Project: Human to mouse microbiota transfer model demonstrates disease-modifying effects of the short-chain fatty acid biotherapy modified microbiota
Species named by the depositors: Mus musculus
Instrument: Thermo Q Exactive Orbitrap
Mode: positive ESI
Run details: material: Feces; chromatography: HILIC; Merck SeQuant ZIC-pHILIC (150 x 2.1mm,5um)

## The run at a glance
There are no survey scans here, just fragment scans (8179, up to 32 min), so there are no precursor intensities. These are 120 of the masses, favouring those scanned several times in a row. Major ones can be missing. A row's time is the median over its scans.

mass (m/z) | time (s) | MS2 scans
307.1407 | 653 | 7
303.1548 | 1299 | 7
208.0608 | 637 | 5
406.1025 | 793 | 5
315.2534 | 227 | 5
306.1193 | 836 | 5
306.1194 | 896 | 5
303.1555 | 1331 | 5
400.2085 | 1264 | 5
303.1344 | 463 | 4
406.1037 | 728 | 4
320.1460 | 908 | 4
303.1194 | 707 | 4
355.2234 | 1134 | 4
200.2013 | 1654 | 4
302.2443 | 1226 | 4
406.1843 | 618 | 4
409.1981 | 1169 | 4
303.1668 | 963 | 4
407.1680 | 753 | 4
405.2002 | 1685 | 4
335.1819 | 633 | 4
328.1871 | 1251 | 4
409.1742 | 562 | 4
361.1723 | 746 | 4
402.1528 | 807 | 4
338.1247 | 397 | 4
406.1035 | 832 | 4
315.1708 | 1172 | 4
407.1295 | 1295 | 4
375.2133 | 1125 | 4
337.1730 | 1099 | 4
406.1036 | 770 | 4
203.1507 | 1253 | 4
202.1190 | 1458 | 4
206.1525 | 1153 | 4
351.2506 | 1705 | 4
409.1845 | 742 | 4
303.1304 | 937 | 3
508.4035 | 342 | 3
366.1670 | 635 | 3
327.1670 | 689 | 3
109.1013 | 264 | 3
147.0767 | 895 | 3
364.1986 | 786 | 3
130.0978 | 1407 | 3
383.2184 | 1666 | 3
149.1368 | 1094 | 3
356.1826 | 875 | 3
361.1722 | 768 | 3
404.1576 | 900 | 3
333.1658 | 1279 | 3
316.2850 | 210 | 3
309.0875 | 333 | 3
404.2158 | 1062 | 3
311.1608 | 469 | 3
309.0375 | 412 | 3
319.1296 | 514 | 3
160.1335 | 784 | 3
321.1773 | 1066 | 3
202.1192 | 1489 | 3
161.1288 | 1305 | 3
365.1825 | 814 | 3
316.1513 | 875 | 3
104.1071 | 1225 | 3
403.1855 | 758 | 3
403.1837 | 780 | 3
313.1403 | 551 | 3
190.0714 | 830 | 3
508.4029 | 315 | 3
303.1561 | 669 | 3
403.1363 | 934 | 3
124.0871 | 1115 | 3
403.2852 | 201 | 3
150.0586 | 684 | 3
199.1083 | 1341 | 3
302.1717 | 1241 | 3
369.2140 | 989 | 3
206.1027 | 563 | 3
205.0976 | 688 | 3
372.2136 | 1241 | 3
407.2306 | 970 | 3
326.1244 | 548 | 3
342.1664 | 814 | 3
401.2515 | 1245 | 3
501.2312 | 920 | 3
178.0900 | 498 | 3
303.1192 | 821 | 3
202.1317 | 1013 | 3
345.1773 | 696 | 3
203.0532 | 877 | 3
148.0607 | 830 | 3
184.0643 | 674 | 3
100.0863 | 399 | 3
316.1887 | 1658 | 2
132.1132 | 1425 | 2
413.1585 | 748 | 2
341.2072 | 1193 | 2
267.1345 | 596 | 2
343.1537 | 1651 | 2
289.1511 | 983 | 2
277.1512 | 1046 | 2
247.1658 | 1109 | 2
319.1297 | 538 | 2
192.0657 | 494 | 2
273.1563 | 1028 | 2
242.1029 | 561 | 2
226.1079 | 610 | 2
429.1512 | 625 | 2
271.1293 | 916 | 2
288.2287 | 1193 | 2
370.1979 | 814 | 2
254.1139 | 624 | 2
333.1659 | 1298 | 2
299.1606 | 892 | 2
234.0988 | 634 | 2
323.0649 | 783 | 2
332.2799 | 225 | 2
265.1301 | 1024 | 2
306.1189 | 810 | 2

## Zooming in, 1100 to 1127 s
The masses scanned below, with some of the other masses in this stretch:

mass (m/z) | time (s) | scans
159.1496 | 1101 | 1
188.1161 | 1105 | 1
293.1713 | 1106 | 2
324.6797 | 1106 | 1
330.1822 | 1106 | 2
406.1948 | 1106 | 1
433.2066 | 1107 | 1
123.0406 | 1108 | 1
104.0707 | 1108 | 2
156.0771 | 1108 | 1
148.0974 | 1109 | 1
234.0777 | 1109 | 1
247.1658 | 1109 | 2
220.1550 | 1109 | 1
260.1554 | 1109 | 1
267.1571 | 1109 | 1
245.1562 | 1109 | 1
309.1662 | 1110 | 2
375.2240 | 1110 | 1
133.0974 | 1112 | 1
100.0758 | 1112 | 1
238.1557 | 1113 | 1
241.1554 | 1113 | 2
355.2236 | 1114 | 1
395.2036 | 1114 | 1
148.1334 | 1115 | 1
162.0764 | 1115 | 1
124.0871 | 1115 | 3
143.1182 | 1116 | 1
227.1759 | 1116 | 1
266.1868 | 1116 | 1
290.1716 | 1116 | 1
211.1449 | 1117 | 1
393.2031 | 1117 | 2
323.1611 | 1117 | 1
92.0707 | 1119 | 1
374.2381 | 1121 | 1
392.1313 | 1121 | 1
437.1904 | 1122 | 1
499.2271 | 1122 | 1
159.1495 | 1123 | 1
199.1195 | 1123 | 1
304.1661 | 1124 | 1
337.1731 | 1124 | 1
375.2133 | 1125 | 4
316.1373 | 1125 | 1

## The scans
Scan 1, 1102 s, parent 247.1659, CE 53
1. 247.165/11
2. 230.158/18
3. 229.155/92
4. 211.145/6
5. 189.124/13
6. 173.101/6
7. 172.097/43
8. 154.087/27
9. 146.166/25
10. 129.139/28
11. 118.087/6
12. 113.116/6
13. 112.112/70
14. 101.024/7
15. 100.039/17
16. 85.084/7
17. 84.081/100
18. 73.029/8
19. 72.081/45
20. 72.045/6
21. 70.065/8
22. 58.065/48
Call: C11H23N2O4+; most likely C11H22N2O4 as [M+H]+. No structure assigned.
Peak assignments: 247.165 = C11H23N2O4+ (precursor); 229.155 = C11H21N2O3+; 211.145 = C11H19N2O2+; 189.124 = C8H17N2O3+; 172.097 = C8H14NO3+; 154.087 = C8H12NO2+; 129.139 = C7H17N2+; 118.087 = C5H12NO2+; 112.112 = C7H14N+; 101.024 = C4H5O3+; 100.039 = C4H6NO2+; 84.081 = C5H10N+; 73.029 = C3H5O2+; 72.081 = C4H10N+; 72.045 = C3H6NO+; 70.065 = C4H8N+; 58.065 = C3H8N+

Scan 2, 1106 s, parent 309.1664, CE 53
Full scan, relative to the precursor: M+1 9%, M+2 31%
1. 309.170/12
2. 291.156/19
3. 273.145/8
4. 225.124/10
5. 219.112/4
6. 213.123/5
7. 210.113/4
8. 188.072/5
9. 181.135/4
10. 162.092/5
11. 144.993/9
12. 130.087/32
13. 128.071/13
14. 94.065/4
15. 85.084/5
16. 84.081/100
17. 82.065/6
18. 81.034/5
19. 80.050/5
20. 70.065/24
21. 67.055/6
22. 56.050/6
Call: C12H25N2O7+; most likely C12H24N2O7 as [M+H]+. No structure assigned.
Ranked candidates for C12H24N2O7 [M+H]+: fructosyl-lysine, NC(CCCCNCC(=O)C(O)C(O)C(O)CO)C(=O)O 28%; NCCCCC(NCC1(O)OC(CO)C(O)C1O)C(=O)O 7%; NC(CCCCNCC1(O)OCC(O)C(O)C1O)C(=O)O 5%; NCCCCC(NCC(=O)C(O)C(O)C(O)CO)C(=O)O 5%; NCCCCC(NCC1(O)OCC(O)C(O)C1O)C(=O)O 4%; something else 51%
Peak assignments: 309.170 = C12H25N2O7+ (precursor); 291.156 = C12H23N2O6+; 273.145 = C12H21N2O5+; 225.124 = C11H17N2O3+; 219.112 = C12H15N2O2+; 213.123 = C10H17N2O3+; 162.092 = C10H12NO+; 130.087 = C6H12NO2+; 128.071 = C6H10NO2+; 84.081 = C5H10N+; 82.065 = C5H8N+; 81.034 = C5H5O+; 80.050 = C5H6N+; 70.065 = C4H8N+; 67.055 = C5H7+; 56.050 = C3H6N+

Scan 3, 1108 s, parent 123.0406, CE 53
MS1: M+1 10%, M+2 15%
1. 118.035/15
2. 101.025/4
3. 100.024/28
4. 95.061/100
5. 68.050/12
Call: No confident match or formula.

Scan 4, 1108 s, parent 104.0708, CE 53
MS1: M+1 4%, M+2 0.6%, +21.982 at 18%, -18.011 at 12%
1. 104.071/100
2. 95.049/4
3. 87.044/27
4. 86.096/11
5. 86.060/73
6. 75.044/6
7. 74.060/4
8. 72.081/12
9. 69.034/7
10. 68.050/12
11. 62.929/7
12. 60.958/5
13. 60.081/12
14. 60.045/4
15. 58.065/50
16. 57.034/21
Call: C4H10NO2+; most likely C4H9NO2 as [M+H]+. No structure assigned.
Peak assignments: 104.071 = C4H10NO2+ (precursor); 87.044 = C4H7O2+; 86.060 = C4H8NO+; 75.044 = C3H7O2+; 74.060 = C3H8NO+; 69.034 = C4H5O+; 68.050 = C4H6N+; 60.081 = C3H10N+; 60.045 = C2H6NO+; 58.065 = C3H8N+; 57.034 = C3H5O+

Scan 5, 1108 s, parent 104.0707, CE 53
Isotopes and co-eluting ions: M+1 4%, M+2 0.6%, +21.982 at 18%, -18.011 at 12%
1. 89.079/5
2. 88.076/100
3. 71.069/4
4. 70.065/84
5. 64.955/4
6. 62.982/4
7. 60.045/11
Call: C4H10NO2+; most likely C4H9NO2 as [M+H]+. No structure assigned.

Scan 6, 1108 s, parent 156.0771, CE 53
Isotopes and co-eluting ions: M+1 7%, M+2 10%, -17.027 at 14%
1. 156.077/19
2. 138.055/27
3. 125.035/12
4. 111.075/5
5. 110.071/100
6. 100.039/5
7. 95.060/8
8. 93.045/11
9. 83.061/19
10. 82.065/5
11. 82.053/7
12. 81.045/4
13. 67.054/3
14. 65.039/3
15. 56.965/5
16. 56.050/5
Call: Formula C6H9N3O2, ion [M+H]+. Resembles histidine (NC(Cc1cnc[nH]1)C(=O)O) but not peak for peak; possibly an isomer. (Organic acids and derivatives > Carboxylic acids and derivatives).
Peak assignments: 156.077 = C6H10N3O2+ (precursor); 110.071 = C5H8N3+; 95.060 = C5H7N2+; 93.045 = C5H5N2+; 83.061 = C4H7N2+; 81.045 = C4H5N2+; 56.050 = C3H6N+

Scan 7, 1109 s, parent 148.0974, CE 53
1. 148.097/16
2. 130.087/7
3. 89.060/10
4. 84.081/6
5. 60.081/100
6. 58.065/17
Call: Ion formula probably C6H14NO3+. The spectrum may be mixed.
Peak assignments: 148.097 = C6H14NO3+ (precursor); 130.087 = C6H12NO2+; 89.060 = C4H9O2+; 84.081 = C5H10N+; 60.081 = C3H10N+; 58.065 = C3H8N+

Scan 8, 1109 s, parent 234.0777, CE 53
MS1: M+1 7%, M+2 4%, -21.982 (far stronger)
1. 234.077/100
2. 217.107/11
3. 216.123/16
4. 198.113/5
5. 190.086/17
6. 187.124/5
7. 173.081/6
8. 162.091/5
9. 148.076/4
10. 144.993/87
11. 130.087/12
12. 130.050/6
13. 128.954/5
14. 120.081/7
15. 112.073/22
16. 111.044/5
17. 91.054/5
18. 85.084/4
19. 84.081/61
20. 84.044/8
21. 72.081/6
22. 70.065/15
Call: Ion formula probably C7H17NNaO4S+. This spectrum alone may not be enough to confirm it.
Ranked candidates for C7H17NO4S [M+Na]+: C[N+](C)(CCO)CCCS(=O)(=O)[O-] 32%; something else 68%
Peak assignments: 234.077 = C7H17NNaO4S+ (precursor); 144.993 = C3H6NaO3S+; 130.087 = C6H12NO2+; 130.050 = C5H8NO3+; 112.073 = C4H11NNaO+; 111.044 = C6H7O2+; 91.054 = C7H7+; 84.081 = C5H10N+; 84.044 = C4H6NO+; 72.081 = C4H10N+; 70.065 = C4H8N+

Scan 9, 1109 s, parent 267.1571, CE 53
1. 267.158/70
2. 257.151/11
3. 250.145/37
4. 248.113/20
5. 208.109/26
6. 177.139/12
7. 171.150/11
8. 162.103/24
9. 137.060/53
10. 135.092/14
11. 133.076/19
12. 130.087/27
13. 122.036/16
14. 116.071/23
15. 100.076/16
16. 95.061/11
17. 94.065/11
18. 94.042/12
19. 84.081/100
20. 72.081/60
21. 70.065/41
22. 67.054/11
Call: Fragments with one fitting formula: 171.150 C9H19N2O+, 162.103 C9H12N3+, 135.092 C8H11N2+, 133.076 C8H9N2+, 130.087 C6H12NO2+, 116.071 C5H10NO2+, 100.076 C5H10NO+, 95.061 C5H7N2+, 94.065 C6H8N+, 84.081 C5H10N+, 72.081 C4H10N+, 70.065 C4H8N+, 67.054 C5H7+. Often a marker: 84.081 (lysine or pipecolate immonium), 70.065 (proline immonium); isomers are possible. Ranked ion formulas (unconfirmed): C11H19N6O2+ 0.25. The spectrum may be mixed.

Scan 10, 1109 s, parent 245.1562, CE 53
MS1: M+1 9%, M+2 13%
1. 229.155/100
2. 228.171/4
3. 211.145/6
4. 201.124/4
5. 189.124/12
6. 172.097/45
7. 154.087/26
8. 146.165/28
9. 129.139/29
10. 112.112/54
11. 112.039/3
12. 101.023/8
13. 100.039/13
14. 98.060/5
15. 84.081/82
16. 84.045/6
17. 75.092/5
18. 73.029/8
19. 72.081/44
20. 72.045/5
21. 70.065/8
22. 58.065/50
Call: Fragments with one fitting formula: 73.029 C3H5O2+.

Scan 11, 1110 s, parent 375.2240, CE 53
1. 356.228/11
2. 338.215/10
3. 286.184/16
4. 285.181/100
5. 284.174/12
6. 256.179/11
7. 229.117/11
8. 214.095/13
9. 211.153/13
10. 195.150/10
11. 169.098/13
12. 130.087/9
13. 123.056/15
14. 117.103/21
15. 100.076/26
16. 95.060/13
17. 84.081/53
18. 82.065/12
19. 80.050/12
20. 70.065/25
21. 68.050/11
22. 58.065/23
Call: Fragments with one fitting formula: 169.098 C8H13N2O2+, 130.087 C6H12NO2+, 123.056 C6H7N2O+, 117.103 C5H13N2O+, 100.076 C5H10NO+, 95.060 C5H7N2+, 84.081 C5H10N+, 82.065 C5H8N+, 80.050 C5H6N+, 70.065 C4H8N+, 68.050 C4H6N+, 58.065 C3H8N+. Often a marker: 84.081 (lysine or pipecolate immonium), 70.065 (proline immonium); isomers are possible. Ranked ion formulas (unconfirmed): C16H31N4O6+ 0.09. The spectrum may be mixed.

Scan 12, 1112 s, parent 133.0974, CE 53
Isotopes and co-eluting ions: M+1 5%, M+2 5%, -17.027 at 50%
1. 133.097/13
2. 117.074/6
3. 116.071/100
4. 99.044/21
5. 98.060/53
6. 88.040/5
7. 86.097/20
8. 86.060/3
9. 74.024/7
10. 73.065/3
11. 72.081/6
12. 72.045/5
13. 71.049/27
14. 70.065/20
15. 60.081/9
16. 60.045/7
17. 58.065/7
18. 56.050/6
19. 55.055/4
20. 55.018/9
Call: Ion formula C5H13N2O2+; adduct and structure open.
Ranked candidates for C5H12N2O2 [M+H]+: 4-amino-5-hydroxypentanamide, NC(=O)CCC(N)CO 18%; 5-amino-4-hydroxypentanamide, NCC(O)CCC(N)=O 4%; something else 78%
Peak assignments: 133.097 = C5H13N2O2+ (precursor); 116.071 = C5H10NO2+; 98.060 = C5H8NO+; 88.040 = C3H6NO2+; 74.024 = C2H4NO2+; 72.081 = C4H10N+; 72.045 = C3H6NO+; 71.049 = C4H7O+; 70.065 = C4H8N+; 60.081 = C3H10N+; 60.045 = C2H6NO+; 58.065 = C3H8N+; 56.050 = C3H6N+; 55.055 = C4H7+; 55.018 = C3H3O+

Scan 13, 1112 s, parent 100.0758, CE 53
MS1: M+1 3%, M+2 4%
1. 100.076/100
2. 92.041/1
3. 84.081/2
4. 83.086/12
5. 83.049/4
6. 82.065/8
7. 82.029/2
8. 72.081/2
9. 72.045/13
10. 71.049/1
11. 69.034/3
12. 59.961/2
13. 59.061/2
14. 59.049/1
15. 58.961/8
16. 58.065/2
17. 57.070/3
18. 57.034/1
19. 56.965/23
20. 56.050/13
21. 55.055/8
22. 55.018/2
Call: Ion formula C5H10NO+; adduct and structure open.
Peak assignments: 100.076 = C5H10NO+ (precursor); 83.049 = C5H7O+; 82.065 = C5H8N+; 72.081 = C4H10N+; 72.045 = C3H6NO+; 71.049 = C4H7O+; 69.034 = C4H5O+; 59.049 = C3H7O+; 58.065 = C3H8N+; 57.070 = C4H9+; 57.034 = C3H5O+; 56.050 = C3H6N+; 55.055 = C4H7+; 55.018 = C3H3O+

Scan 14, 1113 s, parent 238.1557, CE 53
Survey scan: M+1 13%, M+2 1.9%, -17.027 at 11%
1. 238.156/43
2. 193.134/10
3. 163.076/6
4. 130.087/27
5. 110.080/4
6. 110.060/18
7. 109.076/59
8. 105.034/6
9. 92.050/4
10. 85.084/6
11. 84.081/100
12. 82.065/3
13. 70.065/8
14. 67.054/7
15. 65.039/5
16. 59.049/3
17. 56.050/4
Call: Ion formula C12H20N3O2+; adduct and structure open. Likely class: Carboxylic acids and derivatives.
Peak assignments: 238.156 = C12H20N3O2+ (precursor); 193.134 = C11H17N2O+; 163.076 = C10H11O2+; 130.087 = C6H12NO2+; 110.060 = C6H8NO+; 109.076 = C6H9N2+; 105.034 = C7H5O+; 92.050 = C6H6N+; 84.081 = C5H10N+; 70.065 = C4H8N+; 67.054 = C5H7+; 65.039 = C5H5+

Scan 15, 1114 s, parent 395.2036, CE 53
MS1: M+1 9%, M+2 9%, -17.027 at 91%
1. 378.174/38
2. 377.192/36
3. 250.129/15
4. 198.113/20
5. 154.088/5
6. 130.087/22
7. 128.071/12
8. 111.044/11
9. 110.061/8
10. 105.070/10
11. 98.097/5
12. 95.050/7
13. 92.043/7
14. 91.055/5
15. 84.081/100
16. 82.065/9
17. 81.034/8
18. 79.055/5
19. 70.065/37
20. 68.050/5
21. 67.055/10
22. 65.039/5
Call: Losses from the precursor: H2O to 377.192. Fragments with one fitting formula: 130.087 C6H12NO2+, 128.071 C6H10NO2+, 111.044 C6H7O2+, 110.061 C6H8NO+, 105.070 C8H9+, 98.097 C6H12N+, 95.050 C6H7O+, 91.055 C7H7+, 84.081 C5H10N+, 82.065 C5H8N+, 81.034 C5H5O+, 70.065 C4H8N+, 68.050 C4H6N+, 67.055 C5H7+. Often a marker: 84.081 (lysine or pipecolate immonium), 70.065 (proline immonium); isomers are possible.

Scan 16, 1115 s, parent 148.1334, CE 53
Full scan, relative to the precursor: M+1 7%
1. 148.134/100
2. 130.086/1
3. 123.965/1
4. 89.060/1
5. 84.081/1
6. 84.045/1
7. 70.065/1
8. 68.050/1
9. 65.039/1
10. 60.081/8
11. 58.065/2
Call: Ion formula C7H18NO2+; adduct and structure open. Likely class: Organonitrogen compounds.
Ranked candidates for C7H18NO2 [M]+: 2-(2-hydroxyethoxy)ethyl-trimethylazanium, C[N+](C)(C)CCOCCO 14%; CC(O)C(O)C[N+](C)(C)C (in silico) 8%; 2,4-dihydroxybutyl(trimethyl)azanium, C[N+](C)(C)CC(O)CCO 5%; something else 73%
Peak assignments: 148.134 = C7H18NO2+ (precursor); 84.081 = C5H10N+; 70.065 = C4H8N+; 68.050 = C4H6N+; 65.039 = C5H5+; 60.081 = C3H10N+; 58.065 = C3H8N+

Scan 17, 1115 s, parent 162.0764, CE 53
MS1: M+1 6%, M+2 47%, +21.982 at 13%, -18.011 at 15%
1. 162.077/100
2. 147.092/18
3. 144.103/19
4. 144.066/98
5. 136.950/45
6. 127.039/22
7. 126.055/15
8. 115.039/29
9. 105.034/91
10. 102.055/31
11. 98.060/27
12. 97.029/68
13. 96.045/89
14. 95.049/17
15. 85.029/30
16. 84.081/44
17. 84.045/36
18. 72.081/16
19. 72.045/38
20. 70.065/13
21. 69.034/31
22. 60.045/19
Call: Losses from the precursor: H2O to 144.066, H2O + NH3 to 127.039, C2H4O2 to 102.055, CH2O2 + H2O to 98.060. Fragments with one fitting formula: 144.066 C6H10NO3+, 115.039 C5H7O3+, 102.055 C4H8NO2+, 98.060 C5H8NO+, 96.045 C5H6NO+, 95.049 C6H7O+, 85.029 C4H5O2+, 84.081 C5H10N+, 84.045 C4H6NO+, 72.081 C4H10N+, 72.045 C3H6NO+, 70.065 C4H8N+, 69.034 C4H5O+, 60.045 C2H6NO+. Often a marker: 84.081 (lysine or pipecolate immonium), 84.045 (glutamate or glutamine fragment); isomers are possible.

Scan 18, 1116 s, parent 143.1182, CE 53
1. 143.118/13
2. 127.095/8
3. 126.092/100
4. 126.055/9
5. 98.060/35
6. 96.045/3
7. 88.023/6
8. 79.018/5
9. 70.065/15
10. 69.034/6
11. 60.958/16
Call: [M+H]+ of C7H14N2O, probably 1-(3-aminopropyl)pyrrolidin-2-one, NCCCN1CCCC1=O. Likely class: Pyrrolidines. The spectrum may be mixed.
Ranked candidates for C7H14N2O [M+H]+: 1-(3-aminopropyl)pyrrolidin-2-one, NCCCN1CCCC1=O 74%; something else 26%
Peak assignments: 143.118 = C7H15N2O+ (precursor); 126.092 = C7H12NO+; 98.060 = C5H8NO+; 70.065 = C4H8N+ pyrrolinium (proline/pyrrolidine immonium); 69.034 = C4H5O+

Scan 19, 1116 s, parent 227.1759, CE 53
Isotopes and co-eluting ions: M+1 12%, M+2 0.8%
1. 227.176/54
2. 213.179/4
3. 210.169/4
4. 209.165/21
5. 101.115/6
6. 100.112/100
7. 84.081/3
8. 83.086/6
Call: Ion formula C12H23N2O2+; adduct and structure open.
Peak assignments: 227.176 = C12H23N2O2+ (precursor); 209.165 = C12H21N2O+; 100.112 = C6H14N+; 83.086 = C6H11+

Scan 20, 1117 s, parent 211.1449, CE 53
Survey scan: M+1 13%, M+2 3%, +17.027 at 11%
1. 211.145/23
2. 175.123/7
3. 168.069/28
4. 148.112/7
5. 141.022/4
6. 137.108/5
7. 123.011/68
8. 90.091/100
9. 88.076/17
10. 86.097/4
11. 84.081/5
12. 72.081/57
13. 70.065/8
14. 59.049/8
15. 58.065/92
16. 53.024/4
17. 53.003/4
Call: Ion formula probably C11H19N2O2+.
Peak assignments: 211.145 = C11H19N2O2+ (precursor); 175.123 = C11H15N2+; 148.112 = C10H14N+; 137.108 = C8H13N2+; 90.091 = C4H12NO+; 88.076 = C4H10NO+; 84.081 = C5H10N+; 72.081 = C4H10N+; 70.065 = C4H8N+; 59.049 = C3H7O+; 58.065 = C3H8N+; 53.003 = C3HO+

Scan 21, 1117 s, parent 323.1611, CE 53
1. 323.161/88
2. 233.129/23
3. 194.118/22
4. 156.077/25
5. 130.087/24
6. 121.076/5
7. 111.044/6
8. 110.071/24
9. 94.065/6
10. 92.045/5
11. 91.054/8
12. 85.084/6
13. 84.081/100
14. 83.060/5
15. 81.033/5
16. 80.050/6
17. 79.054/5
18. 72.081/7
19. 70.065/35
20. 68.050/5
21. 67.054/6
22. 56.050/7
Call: Ion formula probably C16H23N2O5+. This spectrum alone may not be enough to confirm it. The spectrum may be mixed.
Peak assignments: 323.161 = C16H23N2O5+ (precursor); 233.129 = C13H17N2O2+; 194.118 = C11H16NO2+; 130.087 = C6H12NO2+; 121.076 = C7H9N2+; 111.044 = C6H7O2+; 94.065 = C6H8N+; 91.054 = C7H7+; 84.081 = C5H10N+; 83.060 = C4H7N2+; 81.033 = C5H5O+; 80.050 = C5H6N+; 79.054 = C6H7+; 72.081 = C4H10N+; 70.065 = C4H8N+; 68.050 = C4H6N+; 67.054 = C5H7+; 56.050 = C3H6N+

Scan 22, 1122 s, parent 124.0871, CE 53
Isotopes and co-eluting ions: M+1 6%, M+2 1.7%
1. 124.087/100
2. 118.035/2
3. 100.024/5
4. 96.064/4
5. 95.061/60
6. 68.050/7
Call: C6H10N3+; most likely C6H9N3 as [M+H]+. No structure assigned.
Peak assignments: 124.087 = C6H10N3+ (precursor); 95.061 = C5H7N2+; 68.050 = C4H6N+

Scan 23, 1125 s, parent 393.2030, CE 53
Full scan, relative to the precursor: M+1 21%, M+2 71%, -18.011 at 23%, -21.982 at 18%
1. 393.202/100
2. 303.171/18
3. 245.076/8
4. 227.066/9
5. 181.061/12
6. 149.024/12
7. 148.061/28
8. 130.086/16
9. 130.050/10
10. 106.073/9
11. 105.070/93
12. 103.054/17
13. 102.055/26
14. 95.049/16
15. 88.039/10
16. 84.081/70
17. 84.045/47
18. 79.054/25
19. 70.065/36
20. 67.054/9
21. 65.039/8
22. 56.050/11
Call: Ranked ion formulas (unconfirmed): C20H29N2O6+ 0.87. Top candidate: [M+H]+ of C20H28N2O6. Under C20H29N2O6+: fragments: 303.171 C17H23N2O3+, 227.066 C9H11N2O5+, 181.061 C8H9N2O3+, 149.024 C8H5O3+, 148.061 C5H10NO4+, 130.086 C6H12NO2+, 130.050 C5H8NO3+, 105.070 C8H9+, 103.054 C8H7+, 102.055 C4H8NO2+, 95.049 C6H7O+, 88.039 C3H6NO2+, 84.081 C5H10N+, 84.045 C4H6NO+, 79.054 C6H7+, 70.065 C4H8N+, 67.054 C5H7+, 65.039 C5H5+, 56.050 C3H6N+.

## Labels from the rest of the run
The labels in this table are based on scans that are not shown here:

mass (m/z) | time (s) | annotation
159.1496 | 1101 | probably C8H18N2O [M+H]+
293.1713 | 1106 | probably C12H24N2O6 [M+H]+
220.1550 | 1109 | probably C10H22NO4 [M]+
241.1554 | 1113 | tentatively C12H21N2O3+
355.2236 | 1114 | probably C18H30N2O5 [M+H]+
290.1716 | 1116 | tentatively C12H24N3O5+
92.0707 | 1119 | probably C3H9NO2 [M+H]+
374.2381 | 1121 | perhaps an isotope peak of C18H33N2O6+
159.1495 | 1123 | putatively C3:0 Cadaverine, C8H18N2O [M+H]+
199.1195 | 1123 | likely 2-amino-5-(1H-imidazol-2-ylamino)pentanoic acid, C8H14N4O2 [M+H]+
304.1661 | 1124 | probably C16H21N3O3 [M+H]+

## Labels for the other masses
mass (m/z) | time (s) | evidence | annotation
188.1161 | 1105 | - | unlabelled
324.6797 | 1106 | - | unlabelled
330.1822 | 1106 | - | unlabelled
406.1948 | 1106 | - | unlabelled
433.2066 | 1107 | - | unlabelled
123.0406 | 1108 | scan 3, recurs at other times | unlabelled (perhaps background, or a peak's tail)
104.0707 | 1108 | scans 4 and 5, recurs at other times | probably C4H9NO2 [M+H]+ (perhaps background, or a peak's tail)
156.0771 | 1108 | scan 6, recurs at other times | tentatively histidine or an isomer, C6H9N3O2 [M+H]+ (perhaps background, or a peak's tail)
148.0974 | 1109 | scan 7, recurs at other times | tentatively C6H14NO3+ (the spectrum may be mixed) (perhaps background, or a peak's tail)
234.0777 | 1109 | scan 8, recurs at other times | tentatively C7H17NNaO4S+ (perhaps background, or a peak's tail)
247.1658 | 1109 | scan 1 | probably C11H22N2O4 [M+H]+
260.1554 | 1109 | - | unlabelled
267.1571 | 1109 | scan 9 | unlabelled
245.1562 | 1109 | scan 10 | unlabelled
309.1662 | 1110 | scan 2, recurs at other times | probably C12H24N2O7 [M+H]+ (perhaps background, or a peak's tail)
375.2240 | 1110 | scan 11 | unlabelled
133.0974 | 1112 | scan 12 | C5H13N2O2+
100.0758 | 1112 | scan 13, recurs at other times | C5H10NO+ (perhaps background, or a peak's tail)
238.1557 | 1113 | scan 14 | C12H20N3O2+
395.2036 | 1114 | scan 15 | unlabelled
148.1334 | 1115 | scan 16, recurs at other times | C7H18NO2+ (perhaps background, or a peak's tail)
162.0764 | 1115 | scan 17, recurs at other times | unlabelled (perhaps background, or a peak's tail)
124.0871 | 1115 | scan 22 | probably C6H9N3 [M+H]+
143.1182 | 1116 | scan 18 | likely 1-(3-aminopropyl)pyrrolidin-2-one, C7H14N2O [M+H]+ (the spectrum may be mixed)
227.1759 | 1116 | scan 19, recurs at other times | C12H23N2O2+ (perhaps background, or a peak's tail)
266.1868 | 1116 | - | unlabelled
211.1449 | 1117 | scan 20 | tentatively C11H19N2O2+
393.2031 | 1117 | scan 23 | unlabelled
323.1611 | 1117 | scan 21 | tentatively C16H23N2O5+ (the spectrum may be mixed)
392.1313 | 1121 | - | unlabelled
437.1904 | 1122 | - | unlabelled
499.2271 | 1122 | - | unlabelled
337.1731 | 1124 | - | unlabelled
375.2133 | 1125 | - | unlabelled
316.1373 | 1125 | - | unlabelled